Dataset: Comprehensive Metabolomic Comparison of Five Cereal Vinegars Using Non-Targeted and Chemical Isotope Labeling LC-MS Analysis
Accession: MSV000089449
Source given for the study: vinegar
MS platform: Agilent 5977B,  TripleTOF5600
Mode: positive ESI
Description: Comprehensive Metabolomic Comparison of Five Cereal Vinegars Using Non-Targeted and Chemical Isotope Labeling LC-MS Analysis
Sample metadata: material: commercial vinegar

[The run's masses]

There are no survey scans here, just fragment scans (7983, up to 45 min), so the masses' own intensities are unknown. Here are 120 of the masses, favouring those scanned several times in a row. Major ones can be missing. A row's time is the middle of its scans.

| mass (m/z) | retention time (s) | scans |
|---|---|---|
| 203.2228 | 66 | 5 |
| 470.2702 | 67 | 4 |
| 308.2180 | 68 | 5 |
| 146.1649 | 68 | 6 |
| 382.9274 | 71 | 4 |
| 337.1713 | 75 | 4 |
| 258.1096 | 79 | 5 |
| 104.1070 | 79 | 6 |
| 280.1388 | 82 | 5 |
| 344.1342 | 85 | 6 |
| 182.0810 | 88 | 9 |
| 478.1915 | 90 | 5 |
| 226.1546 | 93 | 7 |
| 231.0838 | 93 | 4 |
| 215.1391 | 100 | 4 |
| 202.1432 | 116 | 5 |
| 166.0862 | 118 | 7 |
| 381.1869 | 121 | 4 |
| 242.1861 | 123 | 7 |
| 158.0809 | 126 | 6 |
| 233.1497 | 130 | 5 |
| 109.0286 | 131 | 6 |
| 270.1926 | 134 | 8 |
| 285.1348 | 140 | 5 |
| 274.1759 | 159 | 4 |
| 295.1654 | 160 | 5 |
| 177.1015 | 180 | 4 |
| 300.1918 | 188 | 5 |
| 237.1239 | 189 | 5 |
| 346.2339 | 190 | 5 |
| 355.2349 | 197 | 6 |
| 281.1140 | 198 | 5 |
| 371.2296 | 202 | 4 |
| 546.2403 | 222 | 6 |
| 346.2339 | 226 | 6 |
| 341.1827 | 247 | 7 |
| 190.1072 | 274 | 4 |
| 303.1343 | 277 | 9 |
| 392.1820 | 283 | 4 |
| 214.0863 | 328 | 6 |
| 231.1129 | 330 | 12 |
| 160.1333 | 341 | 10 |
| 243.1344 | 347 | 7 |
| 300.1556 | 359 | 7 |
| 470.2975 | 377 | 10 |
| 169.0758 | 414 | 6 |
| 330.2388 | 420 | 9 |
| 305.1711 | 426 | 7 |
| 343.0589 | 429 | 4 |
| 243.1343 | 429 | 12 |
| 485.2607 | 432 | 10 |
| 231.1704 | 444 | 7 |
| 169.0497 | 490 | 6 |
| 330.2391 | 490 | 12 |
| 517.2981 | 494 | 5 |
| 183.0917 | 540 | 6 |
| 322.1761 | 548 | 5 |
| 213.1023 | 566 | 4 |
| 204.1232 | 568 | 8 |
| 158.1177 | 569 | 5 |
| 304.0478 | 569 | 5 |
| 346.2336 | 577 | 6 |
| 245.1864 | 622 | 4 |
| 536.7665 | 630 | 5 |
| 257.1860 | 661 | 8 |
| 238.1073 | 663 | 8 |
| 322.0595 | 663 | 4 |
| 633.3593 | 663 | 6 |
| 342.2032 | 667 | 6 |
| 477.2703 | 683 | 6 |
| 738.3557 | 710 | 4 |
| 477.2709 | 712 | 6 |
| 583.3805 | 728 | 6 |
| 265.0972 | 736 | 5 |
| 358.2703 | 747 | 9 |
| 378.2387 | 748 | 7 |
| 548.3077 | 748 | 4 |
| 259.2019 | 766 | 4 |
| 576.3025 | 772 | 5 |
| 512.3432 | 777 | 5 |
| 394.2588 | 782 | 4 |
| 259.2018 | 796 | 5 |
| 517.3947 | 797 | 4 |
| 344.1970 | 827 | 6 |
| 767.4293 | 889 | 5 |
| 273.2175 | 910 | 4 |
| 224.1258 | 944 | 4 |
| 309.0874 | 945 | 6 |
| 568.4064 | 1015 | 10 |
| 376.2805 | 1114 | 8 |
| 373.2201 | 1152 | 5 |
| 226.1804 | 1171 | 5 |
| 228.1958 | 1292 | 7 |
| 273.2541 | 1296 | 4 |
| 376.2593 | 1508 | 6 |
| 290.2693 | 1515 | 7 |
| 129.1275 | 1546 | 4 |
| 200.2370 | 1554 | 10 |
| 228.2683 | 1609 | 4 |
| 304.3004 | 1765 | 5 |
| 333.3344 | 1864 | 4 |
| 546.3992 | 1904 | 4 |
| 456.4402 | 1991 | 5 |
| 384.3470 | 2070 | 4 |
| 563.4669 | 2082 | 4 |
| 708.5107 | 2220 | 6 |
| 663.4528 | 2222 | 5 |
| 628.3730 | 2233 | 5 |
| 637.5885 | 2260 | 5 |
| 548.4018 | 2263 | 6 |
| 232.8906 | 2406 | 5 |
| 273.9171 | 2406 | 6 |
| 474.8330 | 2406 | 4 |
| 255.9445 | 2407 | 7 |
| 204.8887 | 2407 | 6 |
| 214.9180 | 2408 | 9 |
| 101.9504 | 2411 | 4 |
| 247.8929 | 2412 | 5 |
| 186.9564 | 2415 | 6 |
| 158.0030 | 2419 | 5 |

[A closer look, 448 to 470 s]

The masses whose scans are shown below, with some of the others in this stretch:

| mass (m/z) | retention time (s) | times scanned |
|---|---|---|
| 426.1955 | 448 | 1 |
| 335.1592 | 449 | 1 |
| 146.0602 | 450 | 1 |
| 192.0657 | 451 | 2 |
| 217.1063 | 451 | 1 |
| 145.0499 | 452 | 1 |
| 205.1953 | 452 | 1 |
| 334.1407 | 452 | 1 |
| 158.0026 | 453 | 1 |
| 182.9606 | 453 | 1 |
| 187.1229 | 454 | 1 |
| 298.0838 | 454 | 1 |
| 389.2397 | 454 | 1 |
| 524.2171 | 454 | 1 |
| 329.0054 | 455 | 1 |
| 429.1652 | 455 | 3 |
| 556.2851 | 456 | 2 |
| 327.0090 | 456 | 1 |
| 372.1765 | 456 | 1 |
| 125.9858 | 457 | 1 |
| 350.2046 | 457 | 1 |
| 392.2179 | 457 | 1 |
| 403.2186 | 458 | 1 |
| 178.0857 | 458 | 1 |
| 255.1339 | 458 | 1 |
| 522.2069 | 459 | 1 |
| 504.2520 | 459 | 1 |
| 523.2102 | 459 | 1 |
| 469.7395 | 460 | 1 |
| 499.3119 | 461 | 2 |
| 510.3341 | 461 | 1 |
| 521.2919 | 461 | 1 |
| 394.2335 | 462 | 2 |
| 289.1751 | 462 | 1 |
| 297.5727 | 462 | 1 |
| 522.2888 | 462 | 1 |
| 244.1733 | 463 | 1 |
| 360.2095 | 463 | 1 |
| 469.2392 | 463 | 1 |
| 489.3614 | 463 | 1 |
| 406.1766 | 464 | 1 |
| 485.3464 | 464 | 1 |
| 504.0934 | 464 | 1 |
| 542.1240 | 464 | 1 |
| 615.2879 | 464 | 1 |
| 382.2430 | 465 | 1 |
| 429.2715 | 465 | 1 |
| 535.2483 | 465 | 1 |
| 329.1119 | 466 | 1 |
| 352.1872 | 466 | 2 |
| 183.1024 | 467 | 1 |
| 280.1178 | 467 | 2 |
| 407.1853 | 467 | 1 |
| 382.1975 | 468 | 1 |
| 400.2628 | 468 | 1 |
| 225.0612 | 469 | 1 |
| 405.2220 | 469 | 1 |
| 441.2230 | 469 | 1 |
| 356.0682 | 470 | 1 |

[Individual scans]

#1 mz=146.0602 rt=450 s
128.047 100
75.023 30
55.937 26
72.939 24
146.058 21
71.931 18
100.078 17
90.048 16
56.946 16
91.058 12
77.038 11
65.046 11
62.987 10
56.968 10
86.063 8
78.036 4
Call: The ion is C9H8NO+.

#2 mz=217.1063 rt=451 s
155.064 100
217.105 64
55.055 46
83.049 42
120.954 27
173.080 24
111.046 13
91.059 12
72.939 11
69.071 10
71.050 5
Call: Neutral losses: C6H10O5 to 55.055. By mass alone: 71.050 C4H7O+, 69.071 C5H9+, 55.055 C4H7+. Formula: undetermined. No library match.

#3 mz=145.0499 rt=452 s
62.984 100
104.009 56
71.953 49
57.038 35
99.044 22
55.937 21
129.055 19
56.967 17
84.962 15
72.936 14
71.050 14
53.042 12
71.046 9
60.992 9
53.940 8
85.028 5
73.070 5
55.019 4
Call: Best ion formula, uncertain: C6H9O4+. Some main peaks are unassigned, so the spectrum may be mixed.

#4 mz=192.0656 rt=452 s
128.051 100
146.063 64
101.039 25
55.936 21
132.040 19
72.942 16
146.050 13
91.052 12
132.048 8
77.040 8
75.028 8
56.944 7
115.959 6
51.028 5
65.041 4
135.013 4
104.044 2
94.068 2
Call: Best ion formula, uncertain: C10H10NO3+. This spectrum alone may not be enough to confirm it. Some main peaks are unassigned, so the spectrum may be mixed.

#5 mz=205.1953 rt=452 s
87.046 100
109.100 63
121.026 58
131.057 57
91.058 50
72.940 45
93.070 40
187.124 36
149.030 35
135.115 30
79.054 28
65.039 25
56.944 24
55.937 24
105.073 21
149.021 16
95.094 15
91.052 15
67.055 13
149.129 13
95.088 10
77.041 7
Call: The ion is C15H25+. Some main peaks are unassigned, so the spectrum may be mixed.

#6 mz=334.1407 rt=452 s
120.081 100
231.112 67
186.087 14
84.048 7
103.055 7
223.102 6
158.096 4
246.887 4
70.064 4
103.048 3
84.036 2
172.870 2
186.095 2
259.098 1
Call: The ion is C16H20N3O5+.
Peak formulas, by exact mass:
103.055 C8H7+
120.081 C8H10N+
158.096 C11H12N+
186.087 C7H12N3O3+
231.112 C13H15N2O2+

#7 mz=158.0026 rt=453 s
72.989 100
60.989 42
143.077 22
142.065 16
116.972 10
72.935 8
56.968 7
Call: Reads as inorganic or metal-containing ion.

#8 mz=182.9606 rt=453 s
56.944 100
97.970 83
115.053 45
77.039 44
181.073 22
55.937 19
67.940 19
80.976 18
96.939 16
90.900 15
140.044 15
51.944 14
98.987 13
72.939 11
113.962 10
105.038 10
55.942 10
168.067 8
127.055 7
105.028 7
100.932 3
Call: Reads as inorganic or metal-containing ion.

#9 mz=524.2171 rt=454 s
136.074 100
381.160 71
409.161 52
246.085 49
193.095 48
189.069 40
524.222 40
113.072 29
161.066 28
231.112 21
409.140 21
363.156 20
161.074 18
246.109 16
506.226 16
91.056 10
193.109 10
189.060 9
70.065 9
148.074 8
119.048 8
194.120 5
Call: By mass alone: 113.072 C5H9N2O+, 70.065 C4H8N+. Formula: undetermined. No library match.

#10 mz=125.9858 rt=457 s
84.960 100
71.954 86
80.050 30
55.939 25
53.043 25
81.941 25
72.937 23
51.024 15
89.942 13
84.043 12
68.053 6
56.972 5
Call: Neutral losses: 3 H2O to 71.954. By mass alone: 51.024 C4H3+. Formula: undetermined. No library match.

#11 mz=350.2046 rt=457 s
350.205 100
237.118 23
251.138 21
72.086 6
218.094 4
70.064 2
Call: Best ion formula, uncertain: C16H29N3NaO4+.

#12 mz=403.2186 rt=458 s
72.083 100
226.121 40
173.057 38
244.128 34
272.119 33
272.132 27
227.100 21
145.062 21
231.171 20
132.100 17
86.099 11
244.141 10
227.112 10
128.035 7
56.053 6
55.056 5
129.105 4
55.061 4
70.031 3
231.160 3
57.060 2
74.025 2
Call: Ion C17H31N4O7+, likely [M+H]+ of C17H30N4O7; structure open.
Peak formulas, by exact mass:
128.035 C5H6NO3+
145.062 C5H9N2O3+
173.057 C6H9N2O4+
226.121 C12H18O4+•
227.100 C5H15N4O6+
227.112 C8H19O7+
231.171 C11H23N2O3+

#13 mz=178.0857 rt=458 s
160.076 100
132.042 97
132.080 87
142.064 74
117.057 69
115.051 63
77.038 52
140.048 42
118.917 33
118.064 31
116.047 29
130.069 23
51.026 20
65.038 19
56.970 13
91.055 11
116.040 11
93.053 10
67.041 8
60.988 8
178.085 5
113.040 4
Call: Ion C10H12NO2+, likely [M+H]+ of C10H11NO2; structure open.
Peak formulas, by exact mass:
65.038 C5H5+
77.038 C6H5+
91.055 C7H7+
117.057 C8H7N+•
118.064 C8H8N+
132.080 C9H10N+
142.064 C10H8N+
160.076 C10H10NO+
178.085 C10H12NO2+ (precursor)
Possible structures for C10H11NO2 [M+H]+ (probability):
3-hydroxy-1,3,4,5-tetrahydro-1-benzazepin-2-one, O=C1Nc2ccccc2CCC1O 0.14
3-(2-hydroxyethyl)-1,3-dihydroindol-2-one, O=C1Nc2ccccc2C1CCO 0.04
something else 0.82

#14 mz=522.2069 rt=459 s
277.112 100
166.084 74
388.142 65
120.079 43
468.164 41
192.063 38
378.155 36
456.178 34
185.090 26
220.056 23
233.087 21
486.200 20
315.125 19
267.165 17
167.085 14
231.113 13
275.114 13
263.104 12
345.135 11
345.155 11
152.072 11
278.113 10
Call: Formula: undetermined. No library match.

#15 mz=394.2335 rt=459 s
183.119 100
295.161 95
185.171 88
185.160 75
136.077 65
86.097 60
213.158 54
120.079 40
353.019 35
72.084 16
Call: Best ion formula, uncertain: C20H32N3O5+.

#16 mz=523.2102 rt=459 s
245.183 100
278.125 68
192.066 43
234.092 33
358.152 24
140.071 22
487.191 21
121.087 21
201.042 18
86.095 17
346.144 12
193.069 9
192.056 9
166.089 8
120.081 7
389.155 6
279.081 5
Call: Neutral losses: 2 H2O to 487.191. By mass alone: 140.071 C7H10NO2+, 120.081 C8H10N+. Formula: undetermined. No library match.

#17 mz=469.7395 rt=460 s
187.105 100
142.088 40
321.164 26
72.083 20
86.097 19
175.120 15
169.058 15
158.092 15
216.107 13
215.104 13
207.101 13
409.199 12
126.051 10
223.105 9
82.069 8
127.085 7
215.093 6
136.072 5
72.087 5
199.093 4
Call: By mass alone: 142.088 C7H12NO2+, 86.097 C5H12N+. Commonly read as 86.097 (leucine or isoleucine immonium), though other structures fit. Formula: undetermined. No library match.

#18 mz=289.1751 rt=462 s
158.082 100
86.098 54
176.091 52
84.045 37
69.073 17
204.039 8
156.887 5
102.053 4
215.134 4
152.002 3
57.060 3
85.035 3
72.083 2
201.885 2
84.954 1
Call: Ion C13H25N2O5+, likely [M+H]+ of C13H24N2O5; structure open. Class: Carboxylic acids and derivatives.
Peak formulas, by exact mass:
84.045 C4H6NO+
86.098 C5H12N+
158.082 C7H12NO3+
176.091 C7H14NO4+
Possible structures for C13H24N2O5 [M+H]+ (probability):
CCOC(=O)C(CCC(=O)O)NC(=O)C(N)C(C)CC (in silico) 0.13
something else 0.87

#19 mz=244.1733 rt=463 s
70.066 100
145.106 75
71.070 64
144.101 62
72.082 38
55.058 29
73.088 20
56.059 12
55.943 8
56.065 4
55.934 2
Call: By mass alone: 72.082 C4H10N+, 70.066 C4H8N+. Commonly read as 70.066 (proline immonium), though other structures fit. Formula: undetermined. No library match.

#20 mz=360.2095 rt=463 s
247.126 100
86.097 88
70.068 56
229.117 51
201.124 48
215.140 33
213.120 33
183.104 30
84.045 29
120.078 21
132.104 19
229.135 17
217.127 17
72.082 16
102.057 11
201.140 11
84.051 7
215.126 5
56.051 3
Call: Best ion formula, uncertain: C16H30N3O6+.
Peak formulas, by exact mass:
72.082 C4H10N+
84.045 C4H6NO+
86.097 C5H12N+
120.078 C3H10N3O2+
183.104 C13H13N+•
201.124 C9H17N2O3+
201.140 C13H17N2+
215.140 C10H19N2O3+
229.135 C14H17N2O+
Possible structures for C16H29N3O6 [M+H]+ (probability):
Leu-Glu-Val, CC(C)CC(N)C(=O)NC(CCC(=O)O)C(=O)NC(C(=O)O)C(C)C 0.05
Ile-Glu-Val, CCC(C)C(N)C(=O)NC(CCC(=O)O)C(=O)NC(C(=O)O)C(C)C 0.04
Leu-Asp-Ile, CCC(C)C(NC(=O)C(CC(=O)O)NC(=O)C(N)CC(C)C)C(=O)O 0.03
something else 0.88

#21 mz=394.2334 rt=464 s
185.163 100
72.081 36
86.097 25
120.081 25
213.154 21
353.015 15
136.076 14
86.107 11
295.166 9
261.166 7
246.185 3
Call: The ion is C20H32N3O5+. This scan alone may not settle the call. Some main peaks are unassigned, so the spectrum may be mixed.

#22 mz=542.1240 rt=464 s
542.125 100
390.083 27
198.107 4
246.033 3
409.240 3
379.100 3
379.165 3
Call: Candidate ion formulas, none certain: C23H29NO10PS+, score 0.49. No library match.

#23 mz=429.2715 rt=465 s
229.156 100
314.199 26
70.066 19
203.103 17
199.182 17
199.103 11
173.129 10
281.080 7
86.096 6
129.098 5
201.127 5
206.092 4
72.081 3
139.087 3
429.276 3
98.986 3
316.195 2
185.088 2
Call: Ion C20H37N4O6+, likely [M+H]+ of C20H36N4O6; structure open.
Peak formulas, by exact mass:
70.066 C4H8N+
86.096 C5H12N+
173.129 C8H17N2O2+
199.103 C4H15N4O5+
199.182 C11H23N2O+
203.103 C8H15N2O4+
229.156 C11H21N2O3+
429.276 C20H37N4O6+ (precursor)

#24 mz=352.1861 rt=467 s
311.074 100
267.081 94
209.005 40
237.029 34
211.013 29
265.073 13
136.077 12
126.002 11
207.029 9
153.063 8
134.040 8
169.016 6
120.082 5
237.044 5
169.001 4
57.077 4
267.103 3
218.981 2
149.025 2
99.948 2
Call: By mass alone: 136.077 C8H10NO+, 120.082 C8H10N+. Formula: undetermined. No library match.

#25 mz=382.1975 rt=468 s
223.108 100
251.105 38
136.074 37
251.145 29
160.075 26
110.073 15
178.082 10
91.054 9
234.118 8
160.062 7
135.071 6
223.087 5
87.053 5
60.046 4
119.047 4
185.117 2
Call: Tentatively Ser-Tyr-Ile, CCC(C)C(NC(=O)C(Cc1ccc(O)cc1)NC(=O)C(N)CO)C(=O)O or a related isomer (C18H27N3O6, [M+H]+).
Peak formulas, by exact mass:
91.054 C7H7+
160.062 C6H10NO4+
160.075 C10H10NO+
178.082 C5H12N3O4+
223.108 C11H15N2O3+
251.105 C12H15N2O4+
Possible structures for C18H27N3O6 [M+H]+ (probability):
Ser-Tyr-Ile, CCC(C)C(NC(=O)C(Cc1ccc(O)cc1)NC(=O)C(N)CO)C(=O)O 0.17
Ser-Tyr-Leu, CC(C)CC(NC(=O)C(Cc1ccc(O)cc1)NC(=O)C(N)CO)C(=O)O 0.13
something else 0.70

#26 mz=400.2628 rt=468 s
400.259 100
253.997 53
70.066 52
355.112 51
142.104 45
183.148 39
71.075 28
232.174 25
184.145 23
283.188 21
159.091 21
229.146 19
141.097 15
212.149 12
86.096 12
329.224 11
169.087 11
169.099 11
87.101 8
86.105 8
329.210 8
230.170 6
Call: The ion is C19H35N4O5+. What was isolated is the M+1 isotope of that ion.

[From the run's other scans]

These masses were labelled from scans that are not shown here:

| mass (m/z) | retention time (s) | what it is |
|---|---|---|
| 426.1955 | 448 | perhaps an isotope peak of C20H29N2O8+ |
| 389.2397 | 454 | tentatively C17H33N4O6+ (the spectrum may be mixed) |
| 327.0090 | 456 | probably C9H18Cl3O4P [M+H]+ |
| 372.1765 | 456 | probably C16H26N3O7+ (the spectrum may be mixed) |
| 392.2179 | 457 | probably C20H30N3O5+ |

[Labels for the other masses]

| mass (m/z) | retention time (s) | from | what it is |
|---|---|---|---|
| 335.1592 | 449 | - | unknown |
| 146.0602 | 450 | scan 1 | probably C9H8NO+ |
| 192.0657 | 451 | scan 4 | tentatively C10H10NO3+ (the spectrum may be mixed) |
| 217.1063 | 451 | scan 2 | unknown |
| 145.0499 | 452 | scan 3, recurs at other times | tentatively C6H9O4+ (the spectrum may be mixed) (perhaps background, or a peak's tail) |
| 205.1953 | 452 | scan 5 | probably C15H25+ (the spectrum may be mixed) |
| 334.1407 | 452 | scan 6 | C16H20N3O5+ |
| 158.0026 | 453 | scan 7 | probably an inorganic or metal-containing ion |
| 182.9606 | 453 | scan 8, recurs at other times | probably an inorganic or metal-containing ion (perhaps background, or a peak's tail) |
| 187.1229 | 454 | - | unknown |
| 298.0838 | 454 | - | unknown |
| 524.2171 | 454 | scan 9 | unknown |
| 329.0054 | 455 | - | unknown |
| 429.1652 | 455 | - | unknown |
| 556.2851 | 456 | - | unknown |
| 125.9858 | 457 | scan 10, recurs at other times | unknown (perhaps background, or a peak's tail) |
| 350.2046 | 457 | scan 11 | tentatively C16H29N3NaO4+ |
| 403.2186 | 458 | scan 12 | probably C17H30N4O7 [M+H]+ |
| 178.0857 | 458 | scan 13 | probably C10H11NO2 [M+H]+ |
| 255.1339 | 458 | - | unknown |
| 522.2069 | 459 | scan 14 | unknown |
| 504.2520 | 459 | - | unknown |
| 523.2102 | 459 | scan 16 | unknown |
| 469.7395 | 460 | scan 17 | unknown |
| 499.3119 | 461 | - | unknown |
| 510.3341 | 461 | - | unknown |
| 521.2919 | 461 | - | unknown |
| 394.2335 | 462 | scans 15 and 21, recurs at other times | tentatively C20H32N3O5+ (perhaps background, or a peak's tail) |
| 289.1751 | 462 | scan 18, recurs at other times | probably C13H24N2O5 [M+H]+ (perhaps background, or a peak's tail) |
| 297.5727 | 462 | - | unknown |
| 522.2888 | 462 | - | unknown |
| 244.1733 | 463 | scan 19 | unknown |
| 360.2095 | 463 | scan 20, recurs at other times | tentatively C16H30N3O6+ (perhaps background, or a peak's tail) |
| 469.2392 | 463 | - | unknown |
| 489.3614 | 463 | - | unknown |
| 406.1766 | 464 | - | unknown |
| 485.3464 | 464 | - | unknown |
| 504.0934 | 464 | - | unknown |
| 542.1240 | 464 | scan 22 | unknown |
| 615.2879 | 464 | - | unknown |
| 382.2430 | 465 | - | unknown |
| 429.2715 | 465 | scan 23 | probably C20H36N4O6 [M+H]+ |
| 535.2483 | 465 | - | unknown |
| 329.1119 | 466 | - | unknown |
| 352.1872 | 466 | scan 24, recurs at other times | unknown (perhaps background, or a peak's tail) |
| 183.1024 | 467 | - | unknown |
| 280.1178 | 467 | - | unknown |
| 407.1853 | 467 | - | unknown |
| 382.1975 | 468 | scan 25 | tentatively Ser-Tyr-Ile or an isomer, C18H27N3O6 [M+H]+ |
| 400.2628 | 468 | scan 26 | perhaps an isotope peak of C19H35N4O5+ |
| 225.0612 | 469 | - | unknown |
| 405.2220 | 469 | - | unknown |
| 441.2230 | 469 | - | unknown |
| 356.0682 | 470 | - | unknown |